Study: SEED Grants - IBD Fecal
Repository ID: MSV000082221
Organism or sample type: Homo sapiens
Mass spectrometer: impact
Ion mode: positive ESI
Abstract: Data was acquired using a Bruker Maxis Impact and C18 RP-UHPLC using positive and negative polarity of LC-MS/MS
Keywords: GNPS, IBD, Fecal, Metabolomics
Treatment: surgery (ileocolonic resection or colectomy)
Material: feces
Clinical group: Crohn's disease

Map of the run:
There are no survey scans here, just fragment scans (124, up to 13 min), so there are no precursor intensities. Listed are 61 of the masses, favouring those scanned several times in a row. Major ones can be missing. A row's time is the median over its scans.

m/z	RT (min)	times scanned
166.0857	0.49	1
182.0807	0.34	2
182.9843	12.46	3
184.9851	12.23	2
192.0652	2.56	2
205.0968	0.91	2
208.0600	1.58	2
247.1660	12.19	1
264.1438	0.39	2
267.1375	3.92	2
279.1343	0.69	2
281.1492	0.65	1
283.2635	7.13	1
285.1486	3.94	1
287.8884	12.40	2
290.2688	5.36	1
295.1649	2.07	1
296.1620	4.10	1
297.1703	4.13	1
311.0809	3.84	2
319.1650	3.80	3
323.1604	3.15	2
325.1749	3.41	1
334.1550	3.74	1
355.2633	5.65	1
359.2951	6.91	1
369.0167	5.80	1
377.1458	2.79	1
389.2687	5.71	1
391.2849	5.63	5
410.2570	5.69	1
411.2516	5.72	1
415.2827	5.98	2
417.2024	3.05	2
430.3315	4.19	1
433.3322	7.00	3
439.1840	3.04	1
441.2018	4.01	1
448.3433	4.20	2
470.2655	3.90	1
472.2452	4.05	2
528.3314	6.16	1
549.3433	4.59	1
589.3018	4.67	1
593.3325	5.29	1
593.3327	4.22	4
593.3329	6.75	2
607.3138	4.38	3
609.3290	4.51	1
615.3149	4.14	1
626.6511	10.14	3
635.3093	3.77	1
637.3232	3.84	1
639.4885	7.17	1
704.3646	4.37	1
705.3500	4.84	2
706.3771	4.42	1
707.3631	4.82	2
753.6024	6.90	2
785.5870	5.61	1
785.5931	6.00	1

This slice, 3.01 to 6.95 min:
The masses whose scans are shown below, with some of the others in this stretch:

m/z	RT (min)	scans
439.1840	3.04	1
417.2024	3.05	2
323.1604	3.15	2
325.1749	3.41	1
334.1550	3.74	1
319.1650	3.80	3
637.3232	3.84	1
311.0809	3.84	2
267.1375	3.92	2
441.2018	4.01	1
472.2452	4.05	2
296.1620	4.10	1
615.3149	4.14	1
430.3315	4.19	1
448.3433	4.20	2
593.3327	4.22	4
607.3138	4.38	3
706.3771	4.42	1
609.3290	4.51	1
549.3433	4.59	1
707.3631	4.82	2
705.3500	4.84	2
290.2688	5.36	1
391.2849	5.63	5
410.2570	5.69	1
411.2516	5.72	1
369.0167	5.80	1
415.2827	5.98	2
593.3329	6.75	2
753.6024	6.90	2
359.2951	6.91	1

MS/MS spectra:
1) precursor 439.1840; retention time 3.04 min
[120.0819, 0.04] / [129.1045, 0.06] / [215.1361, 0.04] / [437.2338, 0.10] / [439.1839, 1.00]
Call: The ion is C22H28N2NaO6+. Another ion of the same compound would help confirm this.

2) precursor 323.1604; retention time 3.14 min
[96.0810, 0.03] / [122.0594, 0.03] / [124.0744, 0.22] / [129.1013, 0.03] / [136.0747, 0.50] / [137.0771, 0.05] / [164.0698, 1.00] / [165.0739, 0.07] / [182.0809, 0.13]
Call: Best ion formula, uncertain: C16H23N2O5+. Confidence 0.51.

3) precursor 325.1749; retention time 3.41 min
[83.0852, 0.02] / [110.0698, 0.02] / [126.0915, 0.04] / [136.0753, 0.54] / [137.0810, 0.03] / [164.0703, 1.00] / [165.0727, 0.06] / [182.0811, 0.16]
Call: Best ion formula, uncertain: C16H25N2O5+. The call may need more than this one scan. Confidence 0.61.

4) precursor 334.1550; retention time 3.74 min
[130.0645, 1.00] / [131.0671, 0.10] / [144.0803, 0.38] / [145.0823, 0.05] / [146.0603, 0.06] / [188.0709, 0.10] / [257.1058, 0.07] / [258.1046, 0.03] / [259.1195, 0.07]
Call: Tentatively O=C(O)C(Cc1c[nH]c2ccccc12)NCc1c[nH]c2ccccc12 (C20H19N3O2, [M+H]+). Confidence 0.65.
Chance of each structure for C20H19N3O2 [M+H]+: O=C(O)C(Cc1c[nH]c2ccccc12)NCc1c[nH]c2ccccc12 0.65; something else 0.35

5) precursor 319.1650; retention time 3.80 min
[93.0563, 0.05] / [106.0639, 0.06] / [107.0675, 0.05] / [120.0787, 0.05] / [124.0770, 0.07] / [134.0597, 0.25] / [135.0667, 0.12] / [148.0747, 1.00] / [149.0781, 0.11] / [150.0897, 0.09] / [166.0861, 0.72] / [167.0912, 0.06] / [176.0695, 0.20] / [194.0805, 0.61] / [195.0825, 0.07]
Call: C17H23N2O4+; most likely C17H22N2O4 as [M+H]+. No structure assigned. Confidence 0.88.

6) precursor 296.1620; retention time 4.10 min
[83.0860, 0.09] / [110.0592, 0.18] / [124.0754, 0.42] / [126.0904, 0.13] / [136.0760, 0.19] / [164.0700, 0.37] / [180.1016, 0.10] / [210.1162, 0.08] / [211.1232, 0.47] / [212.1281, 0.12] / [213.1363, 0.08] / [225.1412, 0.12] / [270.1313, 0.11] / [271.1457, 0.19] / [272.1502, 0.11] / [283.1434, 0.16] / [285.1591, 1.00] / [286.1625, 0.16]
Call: By mass alone: 136.0760 C8H10NO+, 83.0860 C6H11+. No formula scored well. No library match.

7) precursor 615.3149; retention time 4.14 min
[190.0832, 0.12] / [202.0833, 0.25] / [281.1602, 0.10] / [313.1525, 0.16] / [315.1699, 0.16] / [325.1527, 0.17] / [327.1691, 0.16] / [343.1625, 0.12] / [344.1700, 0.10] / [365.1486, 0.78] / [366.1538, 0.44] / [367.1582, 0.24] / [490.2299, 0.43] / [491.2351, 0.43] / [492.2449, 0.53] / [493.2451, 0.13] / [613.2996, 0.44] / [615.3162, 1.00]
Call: Tentatively Urobilinogen, CCC1=C(C)C(Cc2[nH]c(Cc3[nH]c(CC4NC(=O)C(C)=C4CC)c(C)c3CCC(=O)O)c(CCC(=O)O)c2C)NC1=O (C33H44N4O6, [M+Na]+). Confidence 0.62. Likely class: Tetrapyrroles and derivatives.
Chance of each structure for C33H44N4O6 [M+Na]+: Urobilinogen, CCC1=C(C)C(Cc2[nH]c(Cc3[nH]c(CC4NC(=O)C(C)=C4CC)c(C)c3CCC(=O)O)c(CCC(=O)O)c2C)NC1=O 0.62; CCC1=C(C)C(Cc2[nH]c(Cc3[nH]c(CC4NC(=O)C(CC)=C4C)c(C)c3CCC(=O)O)c(CCC(=O)O)c2C)NC1=O 0.05; something else 0.33

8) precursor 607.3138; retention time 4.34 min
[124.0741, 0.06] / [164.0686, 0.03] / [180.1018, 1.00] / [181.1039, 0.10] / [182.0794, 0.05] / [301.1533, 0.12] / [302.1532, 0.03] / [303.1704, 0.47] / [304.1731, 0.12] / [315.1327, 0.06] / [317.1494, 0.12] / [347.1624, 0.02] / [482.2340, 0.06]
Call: C33H43N4O7+; most likely C33H42N4O7 as [M+H]+. No structure assigned. Confidence 0.89. Likely class: Tetrapyrroles and derivatives.

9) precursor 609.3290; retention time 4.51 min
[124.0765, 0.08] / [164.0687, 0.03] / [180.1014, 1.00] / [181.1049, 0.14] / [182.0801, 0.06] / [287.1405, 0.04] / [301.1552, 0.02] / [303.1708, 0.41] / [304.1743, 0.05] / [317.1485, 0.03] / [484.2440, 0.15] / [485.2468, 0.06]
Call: C33H45N4O7+; most likely C33H44N4O7 as [M+H]+. No structure assigned. Confidence 0.87. Likely class: Tetrapyrroles and derivatives.

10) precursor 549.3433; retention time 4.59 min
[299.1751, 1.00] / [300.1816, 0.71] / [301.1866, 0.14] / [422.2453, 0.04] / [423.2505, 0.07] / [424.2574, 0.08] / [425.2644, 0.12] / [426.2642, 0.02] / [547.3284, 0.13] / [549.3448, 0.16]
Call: C32H45N4O4+; most likely C32H44N4O4 as [M+H]+. No structure assigned. Confidence 0.89. Likely class: Tetrapyrroles and derivatives. A better scan would help confirm this.

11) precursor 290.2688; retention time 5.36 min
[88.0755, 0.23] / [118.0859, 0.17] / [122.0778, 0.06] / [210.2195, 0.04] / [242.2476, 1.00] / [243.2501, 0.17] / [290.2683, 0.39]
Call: C16H36NO3+; most likely C16H35NO3 as [M+H]+. No structure assigned. Confidence 0.81. Likely class: Organonitrogen compounds.
Chance of each structure for C16H35NO3 [M+H]+: N,N-bis(2-hydroxyethyl)dodecan-1-amine oxide, CCCCCCCCCCCC[N+]([O-])(CCO)CCO 0.46; something else 0.54

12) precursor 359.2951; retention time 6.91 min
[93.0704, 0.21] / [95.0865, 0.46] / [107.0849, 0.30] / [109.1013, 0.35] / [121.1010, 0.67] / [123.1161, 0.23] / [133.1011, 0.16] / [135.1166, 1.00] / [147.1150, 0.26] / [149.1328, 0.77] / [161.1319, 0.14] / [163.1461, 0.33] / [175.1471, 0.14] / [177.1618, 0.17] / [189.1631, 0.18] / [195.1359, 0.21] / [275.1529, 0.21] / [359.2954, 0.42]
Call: Tentatively Lithocholic acid, CC(CCC(=O)O)C1CCC2C3CCC4CC(O)CCC4(C)C3CCC12C (C24H40O3, [M+H-H2O]+). Confidence 0.59.
Chance of each structure for C24H40O3 [M+H-H2O]+: Lithocholic acid, CC(CCC(=O)O)C1CCC2C3CCC4CC(O)CCC4(C)C3CCC12C 0.59; CC(CCC(=O)O)C1CCC2C3CCC4CCCC(O)C4(C)C3CCC12C 0.04; 7alpha-Hydroxy-5beta-cholan-24-oic Acid, CC(CCC(=O)O)C1CCC2C3C(O)CC4CCCCC4(C)C3CCC12C 0.03; something else 0.34

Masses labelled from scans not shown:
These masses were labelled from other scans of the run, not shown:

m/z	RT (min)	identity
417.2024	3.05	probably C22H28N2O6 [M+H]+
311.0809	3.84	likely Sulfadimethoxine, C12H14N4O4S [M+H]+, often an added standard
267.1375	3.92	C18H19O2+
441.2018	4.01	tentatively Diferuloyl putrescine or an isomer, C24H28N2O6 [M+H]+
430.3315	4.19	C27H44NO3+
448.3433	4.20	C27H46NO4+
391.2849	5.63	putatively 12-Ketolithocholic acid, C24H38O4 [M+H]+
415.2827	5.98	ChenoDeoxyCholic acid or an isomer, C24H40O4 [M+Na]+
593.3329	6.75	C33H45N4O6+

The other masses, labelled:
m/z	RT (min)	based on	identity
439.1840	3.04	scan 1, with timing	probably [M+Na]+ of the molecule that gives 417.2024 (C22H28N2O6)
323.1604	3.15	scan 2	tentatively C16H23N2O5+
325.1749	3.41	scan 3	tentatively C16H25N2O5+
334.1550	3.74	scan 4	tentatively O=C(O)C(Cc1c[nH]c2ccccc12)NCc1c[nH]c2ccccc12, C20H19N3O2 [M+H]+
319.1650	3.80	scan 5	probably C17H22N2O4 [M+H]+
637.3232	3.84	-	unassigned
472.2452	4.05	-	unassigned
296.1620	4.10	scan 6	unassigned
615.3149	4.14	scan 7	tentatively Urobilinogen, C33H44N4O6 [M+Na]+
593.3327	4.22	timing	probably [M+H]+ of the molecule that gives 615.3149 (tentatively Urobilinogen)
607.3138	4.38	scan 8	probably C33H42N4O7 [M+H]+
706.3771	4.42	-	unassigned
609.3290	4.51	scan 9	probably C33H44N4O7 [M+H]+
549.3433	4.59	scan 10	probably C32H44N4O4 [M+H]+
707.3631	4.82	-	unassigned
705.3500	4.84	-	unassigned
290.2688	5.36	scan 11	probably C16H35NO3 [M+H]+
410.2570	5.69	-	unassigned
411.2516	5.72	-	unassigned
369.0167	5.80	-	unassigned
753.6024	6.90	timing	probably [2M+H]+ of the molecule that gives 359.2951 (tentatively Lithocholic acid)
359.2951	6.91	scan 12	tentatively Lithocholic acid, C24H40O3 [M+H-H2O]+

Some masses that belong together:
- At 3.05 min, 2 masses probably come from one molecule, C22H28N2O6: 417.2024 [M+H]+ and 439.1840 [M+Na]+.
- At 4.14 min, 2 masses probably come from one molecule, tentatively Urobilinogen (C33H44N4O6): 615.3149 [M+Na]+ and 593.3327 [M+H]+.
- At 6.91 min, 2 masses probably come from one molecule, tentatively Lithocholic acid (C24H40O3): 359.2951 [M+H-H2O]+ and 753.6024 [2M+H]+.